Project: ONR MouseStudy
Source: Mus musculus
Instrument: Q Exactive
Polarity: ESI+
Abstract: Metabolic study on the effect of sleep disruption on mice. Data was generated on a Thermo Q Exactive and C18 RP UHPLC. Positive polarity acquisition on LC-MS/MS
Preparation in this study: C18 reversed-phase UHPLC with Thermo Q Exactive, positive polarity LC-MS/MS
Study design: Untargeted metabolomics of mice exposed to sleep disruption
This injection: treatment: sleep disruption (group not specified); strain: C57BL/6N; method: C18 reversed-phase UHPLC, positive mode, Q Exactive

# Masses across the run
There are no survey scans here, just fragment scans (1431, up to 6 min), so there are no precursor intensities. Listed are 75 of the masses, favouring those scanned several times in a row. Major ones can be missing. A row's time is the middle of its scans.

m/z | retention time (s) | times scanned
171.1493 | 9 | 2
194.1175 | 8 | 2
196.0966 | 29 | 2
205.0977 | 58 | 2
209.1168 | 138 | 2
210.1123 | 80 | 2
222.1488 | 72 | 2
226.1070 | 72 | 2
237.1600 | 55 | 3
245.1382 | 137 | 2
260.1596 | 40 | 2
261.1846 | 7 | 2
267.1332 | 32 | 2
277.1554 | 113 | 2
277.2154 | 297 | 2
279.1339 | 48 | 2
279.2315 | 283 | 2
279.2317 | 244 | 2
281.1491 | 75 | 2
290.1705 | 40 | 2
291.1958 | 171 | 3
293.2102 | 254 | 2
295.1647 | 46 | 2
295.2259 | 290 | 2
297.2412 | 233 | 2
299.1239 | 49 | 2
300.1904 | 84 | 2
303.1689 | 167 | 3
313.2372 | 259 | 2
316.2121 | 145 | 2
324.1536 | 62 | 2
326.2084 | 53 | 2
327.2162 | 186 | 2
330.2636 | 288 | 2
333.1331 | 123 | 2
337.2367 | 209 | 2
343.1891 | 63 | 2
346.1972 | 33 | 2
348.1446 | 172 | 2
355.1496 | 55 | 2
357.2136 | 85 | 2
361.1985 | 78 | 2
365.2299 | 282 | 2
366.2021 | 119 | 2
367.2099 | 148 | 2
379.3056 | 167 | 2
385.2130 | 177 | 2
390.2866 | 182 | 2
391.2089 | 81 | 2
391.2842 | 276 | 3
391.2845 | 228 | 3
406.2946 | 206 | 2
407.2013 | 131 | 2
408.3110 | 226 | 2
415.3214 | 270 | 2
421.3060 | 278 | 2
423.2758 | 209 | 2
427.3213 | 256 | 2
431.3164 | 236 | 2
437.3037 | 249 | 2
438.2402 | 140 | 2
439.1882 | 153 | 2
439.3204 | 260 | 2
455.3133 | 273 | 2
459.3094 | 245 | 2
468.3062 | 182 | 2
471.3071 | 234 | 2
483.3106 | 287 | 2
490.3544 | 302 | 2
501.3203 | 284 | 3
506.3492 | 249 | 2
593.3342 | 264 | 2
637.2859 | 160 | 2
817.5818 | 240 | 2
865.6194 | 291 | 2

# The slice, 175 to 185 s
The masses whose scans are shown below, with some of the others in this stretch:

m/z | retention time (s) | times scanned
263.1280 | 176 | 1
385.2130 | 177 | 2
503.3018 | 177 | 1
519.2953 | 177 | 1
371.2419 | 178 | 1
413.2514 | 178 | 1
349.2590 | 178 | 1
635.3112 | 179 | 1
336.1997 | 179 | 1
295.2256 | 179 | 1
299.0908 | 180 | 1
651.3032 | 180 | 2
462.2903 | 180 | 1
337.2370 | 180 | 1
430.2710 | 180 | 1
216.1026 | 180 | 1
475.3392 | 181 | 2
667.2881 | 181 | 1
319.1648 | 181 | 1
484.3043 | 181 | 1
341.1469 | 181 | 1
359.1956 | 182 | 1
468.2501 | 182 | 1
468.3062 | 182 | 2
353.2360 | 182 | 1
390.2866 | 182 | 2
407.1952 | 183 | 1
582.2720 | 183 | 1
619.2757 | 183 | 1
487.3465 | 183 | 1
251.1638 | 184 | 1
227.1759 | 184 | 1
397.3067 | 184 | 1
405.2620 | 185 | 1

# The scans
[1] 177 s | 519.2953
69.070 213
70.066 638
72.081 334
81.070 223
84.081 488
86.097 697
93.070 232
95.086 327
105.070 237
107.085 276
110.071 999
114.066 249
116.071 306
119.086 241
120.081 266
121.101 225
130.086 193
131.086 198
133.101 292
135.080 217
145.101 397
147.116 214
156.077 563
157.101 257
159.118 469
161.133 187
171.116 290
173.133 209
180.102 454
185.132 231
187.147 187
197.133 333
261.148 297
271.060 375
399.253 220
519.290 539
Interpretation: By mass alone: 173.133 C13H17+, 171.116 C13H15+, 161.133 C12H17+, 159.118 C12H15+, 157.101 C12H13+, 147.116 C11H15+, 145.101 C11H13+, 131.086 C10H11+, 120.081 C8H10N+, 119.086 C9H11+, 116.071 C5H10NO2+, 107.085 C8H11+, 105.070 C8H9+, 95.086 C7H11+, 93.070 C7H9+, 86.097 C5H12N+, 84.081 C5H10N+, 81.070 C6H9+, 72.081 C4H10N+, 70.066 C4H8N+, 69.070 C5H9+. Commonly read as 120.081 (phenylalanine immonium), 86.097 (leucine or isoleucine immonium), 84.081 (lysine or pipecolate immonium), though other structures fit. No confident formula. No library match.

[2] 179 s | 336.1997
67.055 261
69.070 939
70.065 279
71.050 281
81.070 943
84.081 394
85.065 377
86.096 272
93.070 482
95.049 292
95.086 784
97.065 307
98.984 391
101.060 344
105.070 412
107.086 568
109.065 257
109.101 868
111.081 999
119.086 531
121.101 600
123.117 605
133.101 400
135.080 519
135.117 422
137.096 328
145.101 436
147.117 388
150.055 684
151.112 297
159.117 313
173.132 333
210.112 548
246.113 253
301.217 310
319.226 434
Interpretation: By mass alone: 173.132 C13H17+, 159.117 C12H15+, 147.117 C11H15+, 145.101 C11H13+, 135.117 C10H15+, 123.117 C9H15+, 119.086 C9H11+, 109.101 C8H13+, 107.086 C8H11+, 105.070 C8H9+, 95.086 C7H11+, 93.070 C7H9+, 86.096 C5H12N+, 84.081 C5H10N+, 81.070 C6H9+, 71.050 C4H7O+, 70.065 C4H8N+, 69.070 C5H9+, 67.055 C5H7+. Commonly read as 86.096 (leucine or isoleucine immonium), 84.081 (lysine or pipecolate immonium), 70.065 (proline immonium), though other structures fit. Ranked ion formulas (unconfirmed): C15H30NO7+ 0.12. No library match.

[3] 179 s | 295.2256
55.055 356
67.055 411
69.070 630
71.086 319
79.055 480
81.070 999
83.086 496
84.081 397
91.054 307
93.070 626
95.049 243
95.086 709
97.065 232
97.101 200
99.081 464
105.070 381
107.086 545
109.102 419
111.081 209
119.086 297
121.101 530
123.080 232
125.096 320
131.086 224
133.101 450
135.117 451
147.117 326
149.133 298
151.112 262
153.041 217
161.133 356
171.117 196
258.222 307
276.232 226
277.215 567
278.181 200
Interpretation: Neutral losses: H2O to 277.215. By mass alone: 161.133 C12H17+, 149.133 C11H17+, 147.117 C11H15+, 135.117 C10H15+, 119.086 C9H11+, 109.102 C8H13+, 107.086 C8H11+, 105.070 C8H9+, 97.101 C7H13+, 95.086 C7H11+, 93.070 C7H9+, 91.054 C7H7+, 84.081 C5H10N+, 83.086 C6H11+, 81.070 C6H9+, 79.055 C6H7+, 71.086 C5H11+, 69.070 C5H9+, 67.055 C5H7+, 55.055 C4H7+. Commonly read as 91.054 (benzyl or tropylium), 84.081 (lysine or pipecolate immonium), though other structures fit. No confident formula. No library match.

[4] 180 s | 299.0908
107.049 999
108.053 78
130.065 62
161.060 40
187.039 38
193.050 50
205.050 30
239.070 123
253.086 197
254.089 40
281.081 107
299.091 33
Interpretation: Ion C17H15O5+, likely [M+H]+ of C17H14O5; structure open.
Peak assignments:
- 107.049: C7H7O+
- 161.060: C10H9O2+
- 193.050: C10H9O4+
- 239.070: C15H11O3+
- 253.086: C16H13O3+
- 281.081: C17H13O4+
- 299.091: C17H15O5+ (precursor)
Possible structures for C17H14O5 [M+H]+ (probability):
- O=C1C=C(c2ccc(O)cc2O)C(Cc2ccc(O)cc2)O1, p=49%
- O=C(O)C=C1c2ccc(O)cc2OC1Cc1ccc(O)cc1, p=4%
- O=C1OC(Cc2ccc(O)cc2)C(c2ccc(O)cc2)=C1O, p=3%
- not listed, p=44%

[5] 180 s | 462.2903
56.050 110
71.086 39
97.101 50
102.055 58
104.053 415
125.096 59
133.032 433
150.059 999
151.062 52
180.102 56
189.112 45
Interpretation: Best ion formula, uncertain: C23H44NO6S+.
Peak assignments:
- 56.050: C3H6N+
- 97.101: C7H13+
- 102.055: C4H8NO2+
- 104.053: C4H10NS+
- 125.096: C8H13O+
- 133.032: C5H9O2S+
- 150.059: C5H12NO2S+
- 180.102: C10H14NO2+
- 189.112: C9H17O4+

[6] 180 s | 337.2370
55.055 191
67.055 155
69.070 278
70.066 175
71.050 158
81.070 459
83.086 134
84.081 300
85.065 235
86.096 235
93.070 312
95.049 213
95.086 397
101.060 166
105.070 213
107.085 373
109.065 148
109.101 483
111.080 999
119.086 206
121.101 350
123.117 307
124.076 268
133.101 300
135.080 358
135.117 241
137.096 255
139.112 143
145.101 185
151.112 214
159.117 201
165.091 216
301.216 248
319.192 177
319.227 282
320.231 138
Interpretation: Neutral losses: H2O to 319.227, 2 H2O to 301.216. By mass alone: 159.117 C12H15+, 145.101 C11H13+, 137.096 C9H13O+, 135.117 C10H15+, 123.117 C9H15+, 119.086 C9H11+, 109.101 C8H13+, 107.085 C8H11+, 105.070 C8H9+, 95.086 C7H11+, 93.070 C7H9+, 86.096 C5H12N+, 84.081 C5H10N+, 83.086 C6H11+, 81.070 C6H9+, 71.050 C4H7O+, 70.066 C4H8N+, 69.070 C5H9+, 67.055 C5H7+, 55.055 C4H7+. Commonly read as 86.096 (leucine or isoleucine immonium), 84.081 (lysine or pipecolate immonium), 70.066 (proline immonium), though other structures fit. No confident formula. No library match.

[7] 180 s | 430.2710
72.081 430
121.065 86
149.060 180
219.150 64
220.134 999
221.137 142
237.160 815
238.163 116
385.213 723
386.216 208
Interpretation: Neutral losses: C2H7N to 385.213. By mass alone: 72.081 C4H10N+. No confident formula. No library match.

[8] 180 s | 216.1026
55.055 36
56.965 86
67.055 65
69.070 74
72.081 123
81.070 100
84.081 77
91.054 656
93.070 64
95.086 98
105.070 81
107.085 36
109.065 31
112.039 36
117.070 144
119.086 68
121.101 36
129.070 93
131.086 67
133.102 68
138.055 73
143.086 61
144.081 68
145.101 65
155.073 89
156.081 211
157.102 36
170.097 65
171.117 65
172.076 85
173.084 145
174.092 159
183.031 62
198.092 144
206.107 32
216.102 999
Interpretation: Composition C13H14NO2+; not identified further.
Peak assignments:
- 55.055: C4H7+
- 67.055: C5H7+
- 69.070: C5H9+
- 81.070: C6H9+
- 84.081: C5H10N+
- 91.054: C7H7+
- 93.070: C7H9+
- 95.086: C7H11+
- 105.070: C8H9+
- 107.085: C8H11+
- 109.065: C7H9O+
- 112.039: C5H6NO2+
- 117.070: C9H9+
- 119.086: C9H11+
- 129.070: C10H9+
- 131.086: C10H11+
- 138.055: C7H8NO2+
- 143.086: C11H11+
- 144.081: C10H10N+
- 145.101: C11H13+
- 155.073: C11H9N+•
- 156.081: C11H10N+
- 157.102: C12H13+
- 170.097: C12H12N+
- 172.076: C11H10NO+
- 173.084: C11H11NO+•
- 174.092: C11H12NO+
- 198.092: C13H12NO+
- 216.102: C13H14NO2+ (precursor)

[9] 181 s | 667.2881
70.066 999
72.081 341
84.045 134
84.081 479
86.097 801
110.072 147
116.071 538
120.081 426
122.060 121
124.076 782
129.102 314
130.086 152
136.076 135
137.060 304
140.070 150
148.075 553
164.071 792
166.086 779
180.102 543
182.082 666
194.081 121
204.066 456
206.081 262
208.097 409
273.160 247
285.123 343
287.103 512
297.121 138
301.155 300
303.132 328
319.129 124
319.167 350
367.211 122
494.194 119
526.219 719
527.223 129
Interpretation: Best ion formula, uncertain: C35H43N2O11+. This scan alone may not settle the call.
Peak assignments:
- 70.066: C4H8N+
- 72.081: C4H10N+
- 84.045: C4H6NO+
- 84.081: C5H10N+
- 86.097: C5H12N+
- 116.071: C5H10NO2+
- 120.081: C8H10N+
- 122.060: C7H8NO+
- 124.076: C7H10NO+
- 129.102: C6H13N2O+
- 130.086: C6H12NO2+
- 136.076: C8H10NO+
- 137.060: C8H9O2+
- 140.070: C7H10NO2+
- 148.075: C9H10NO+
- 164.071: C9H10NO2+
- 166.086: C9H12NO2+
- 180.102: C10H14NO2+
- 182.082: C9H12NO3+
- 194.081: C10H12NO3+
- 204.066: C11H10NO3+
- 206.081: C11H12NO3+
- 208.097: C11H14NO3+
- 273.160: C16H21N2O2+
- 285.123: C16H17N2O3+
- 287.103: C15H15N2O4+
- 297.121: C14H19NO6+•
- 301.155: C17H21N2O3+
- 303.132: C16H19N2O4+
- 319.129: C16H19N2O5+
- 319.167: C17H23N2O4+
- 367.211: C20H31O6+
- 494.194: C28H30O8+•

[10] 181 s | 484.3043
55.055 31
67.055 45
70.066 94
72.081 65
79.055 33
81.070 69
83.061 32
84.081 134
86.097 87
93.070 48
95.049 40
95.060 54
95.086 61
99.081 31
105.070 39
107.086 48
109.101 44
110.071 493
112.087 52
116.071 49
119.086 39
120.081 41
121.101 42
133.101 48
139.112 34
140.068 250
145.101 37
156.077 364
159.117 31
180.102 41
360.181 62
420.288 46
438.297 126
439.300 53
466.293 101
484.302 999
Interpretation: Best ion formula, uncertain: C24H42N3O7+. This scan alone may not settle the call.
Peak assignments:
- 55.055: C4H7+
- 67.055: C5H7+
- 70.066: C4H8N+
- 72.081: C4H10N+
- 79.055: C6H7+
- 81.070: C6H9+
- 83.061: C4H7N2+
- 84.081: C5H10N+
- 86.097: C5H12N+
- 93.070: C7H9+
- 95.049: C6H7O+
- 95.060: C5H7N2+
- 95.086: C7H11+
- 99.081: C6H11O+
- 105.070: C8H9+
- 107.086: C8H11+
- 109.101: C8H13+
- 110.071: C5H8N3+
- 112.087: C5H10N3+
- 116.071: C5H10NO2+
- 119.086: C9H11+
- 120.081: C8H10N+
- 139.112: C9H15O+
- 145.101: C11H13+
- 156.077: C6H10N3O2+
- 159.117: C12H15+
- 180.102: C10H14NO2+
- 420.288: C23H38N3O4+
- 438.297: C23H40N3O5+
- 466.293: C24H40N3O6+
- 484.302: C24H42N3O7+ (precursor)

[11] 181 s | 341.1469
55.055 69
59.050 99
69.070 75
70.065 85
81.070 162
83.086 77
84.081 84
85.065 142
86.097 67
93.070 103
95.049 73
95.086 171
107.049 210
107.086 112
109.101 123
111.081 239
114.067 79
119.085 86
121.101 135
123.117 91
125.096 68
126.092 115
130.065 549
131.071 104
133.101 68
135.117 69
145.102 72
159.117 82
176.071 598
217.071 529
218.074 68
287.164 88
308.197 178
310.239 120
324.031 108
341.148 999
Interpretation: By mass alone: 159.117 C12H15+, 145.102 C11H13+, 135.117 C10H15+, 130.065 C9H8N+, 125.096 C8H13O+, 123.117 C9H15+, 119.085 C9H11+, 109.101 C8H13+, 107.086 C8H11+, 95.086 C7H11+, 93.070 C7H9+, 86.097 C5H12N+, 84.081 C5H10N+, 83.086 C6H11+, 81.070 C6H9+, 70.065 C4H8N+, 69.070 C5H9+, 59.050 C3H7O+, 55.055 C4H7+. Commonly read as 130.065 (indole methylene), though other structures fit. No confident formula. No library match.

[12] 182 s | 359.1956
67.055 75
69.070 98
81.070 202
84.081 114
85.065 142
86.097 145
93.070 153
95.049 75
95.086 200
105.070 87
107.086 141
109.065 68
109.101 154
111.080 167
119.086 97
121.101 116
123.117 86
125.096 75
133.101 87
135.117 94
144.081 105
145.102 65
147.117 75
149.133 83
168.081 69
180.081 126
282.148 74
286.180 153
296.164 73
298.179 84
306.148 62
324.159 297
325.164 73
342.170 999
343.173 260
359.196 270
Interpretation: Ion C20H27N2O4+, likely [M+H]+ of C20H26N2O4; structure open. This scan alone may not settle the call.
Peak assignments:
- 67.055: C5H7+
- 69.070: C5H9+
- 81.070: C6H9+
- 84.081: C5H10N+
- 85.065: C5H9O+
- 86.097: C5H12N+
- 93.070: C7H9+
- 95.049: C6H7O+
- 95.086: C7H11+
- 105.070: C8H9+
- 107.086: C8H11+
- 109.065: C7H9O+
- 109.101: C8H13+
- 111.080: C7H11O+
- 119.086: C9H11+
- 123.117: C9H15+
- 125.096: C8H13O+
- 135.117: C10H15+
- 144.081: C10H10N+
- 145.102: C11H13+
- 147.117: C11H15+
- 149.133: C11H17+
- 168.081: C12H10N+
- 180.081: C13H10N+
- 282.148: C18H20NO2+
- 286.180: C18H24NO2+
- 296.164: C19H22NO2+
- 298.179: C19H24NO2+
- 306.148: C20H20NO2+
- 324.159: C20H22NO3+
- 342.170: C20H24NO4+
- 359.196: C20H27N2O4+ (precursor)
Possible structures for C20H26N2O4 [M+H]+ (probability):
- O=C(O)CCCCCCCC1NC(C(=O)O)Cc2c1[nH]c1ccccc21 (in silico), p=14%
- not listed, p=86%

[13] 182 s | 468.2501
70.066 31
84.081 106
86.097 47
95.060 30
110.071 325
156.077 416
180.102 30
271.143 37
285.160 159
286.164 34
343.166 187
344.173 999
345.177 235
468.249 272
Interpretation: By mass alone: 84.081 C5H10N+. Ranked ion formulas (unconfirmed): C26H34N3O5+ 0.08. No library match.

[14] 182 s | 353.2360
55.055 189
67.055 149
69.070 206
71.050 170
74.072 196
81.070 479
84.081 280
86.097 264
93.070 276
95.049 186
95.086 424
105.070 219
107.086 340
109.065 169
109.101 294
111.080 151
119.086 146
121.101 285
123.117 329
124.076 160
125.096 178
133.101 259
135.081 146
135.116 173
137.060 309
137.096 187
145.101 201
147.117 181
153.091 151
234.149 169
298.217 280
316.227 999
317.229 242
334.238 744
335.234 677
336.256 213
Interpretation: By mass alone: 147.117 C11H15+, 145.101 C11H13+, 135.116 C10H15+, 125.096 C8H13O+, 123.117 C9H15+, 119.086 C9H11+, 109.101 C8H13+, 107.086 C8H11+, 105.070 C8H9+, 95.086 C7H11+, 93.070 C7H9+, 86.097 C5H12N+, 84.081 C5H10N+, 81.070 C6H9+, 74.072 C2H8N3+, 71.050 C4H7O+, 69.070 C5H9+, 67.055 C5H7+, 55.055 C4H7+. Commonly read as 86.097 (leucine or isoleucine immonium), 84.081 (lysine or pipecolate immonium), though other structures fit. No confident formula. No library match.

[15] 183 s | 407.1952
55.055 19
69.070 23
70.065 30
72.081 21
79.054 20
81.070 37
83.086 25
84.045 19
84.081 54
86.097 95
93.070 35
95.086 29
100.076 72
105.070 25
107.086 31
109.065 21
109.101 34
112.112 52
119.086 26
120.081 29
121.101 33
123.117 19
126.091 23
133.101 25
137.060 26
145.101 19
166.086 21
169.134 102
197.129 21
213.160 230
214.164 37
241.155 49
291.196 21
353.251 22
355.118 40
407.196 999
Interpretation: By mass alone: 145.101 C11H13+, 123.117 C9H15+, 120.081 C8H10N+, 119.086 C9H11+, 112.112 C7H14N+, 109.101 C8H13+, 107.086 C8H11+, 105.070 C8H9+, 95.086 C7H11+, 93.070 C7H9+, 86.097 C5H12N+, 84.081 C5H10N+, 84.045 C4H6NO+, 83.086 C6H11+, 81.070 C6H9+, 79.054 C6H7+, 72.081 C4H10N+, 70.065 C4H8N+, 69.070 C5H9+, 55.055 C4H7+. Commonly read as 86.097 (leucine or isoleucine immonium), 84.081 (lysine or pipecolate immonium), though other structures fit. Ranked ion formulas (unconfirmed): C24H27N2O4+ 0.10. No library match.

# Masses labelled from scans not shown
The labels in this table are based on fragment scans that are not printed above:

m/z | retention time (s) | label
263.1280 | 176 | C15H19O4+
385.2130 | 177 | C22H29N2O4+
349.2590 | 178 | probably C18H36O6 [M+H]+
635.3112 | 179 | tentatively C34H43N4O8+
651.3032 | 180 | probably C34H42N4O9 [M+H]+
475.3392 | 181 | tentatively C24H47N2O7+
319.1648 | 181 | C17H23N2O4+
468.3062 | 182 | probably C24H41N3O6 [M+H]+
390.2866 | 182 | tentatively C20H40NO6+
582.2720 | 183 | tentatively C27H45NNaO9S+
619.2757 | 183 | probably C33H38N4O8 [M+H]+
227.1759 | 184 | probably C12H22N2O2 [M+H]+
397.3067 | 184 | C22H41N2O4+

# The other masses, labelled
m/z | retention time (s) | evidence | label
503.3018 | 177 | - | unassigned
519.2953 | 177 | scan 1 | unassigned
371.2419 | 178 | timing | probably [M+Na]+ of the molecule that gives 349.2590 (C18H36O6)
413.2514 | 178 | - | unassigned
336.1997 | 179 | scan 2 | unassigned
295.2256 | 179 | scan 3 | unassigned
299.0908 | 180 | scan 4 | probably C17H14O5 [M+H]+
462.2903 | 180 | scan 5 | tentatively C23H44NO6S+
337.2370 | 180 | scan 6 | unassigned
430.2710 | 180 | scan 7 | unassigned
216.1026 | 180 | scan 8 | C13H14NO2+
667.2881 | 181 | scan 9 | tentatively C35H43N2O11+
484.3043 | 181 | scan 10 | tentatively C24H42N3O7+
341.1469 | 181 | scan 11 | unassigned
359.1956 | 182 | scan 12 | probably C20H26N2O4 [M+H]+
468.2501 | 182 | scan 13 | unassigned
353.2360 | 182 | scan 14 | unassigned
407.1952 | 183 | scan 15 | unassigned
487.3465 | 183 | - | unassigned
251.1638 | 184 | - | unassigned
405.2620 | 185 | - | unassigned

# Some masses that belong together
- At 178 s, 2 masses probably come from one molecule, C18H36O6: 349.2590 [M+H]+ and 371.2419 [M+Na]+.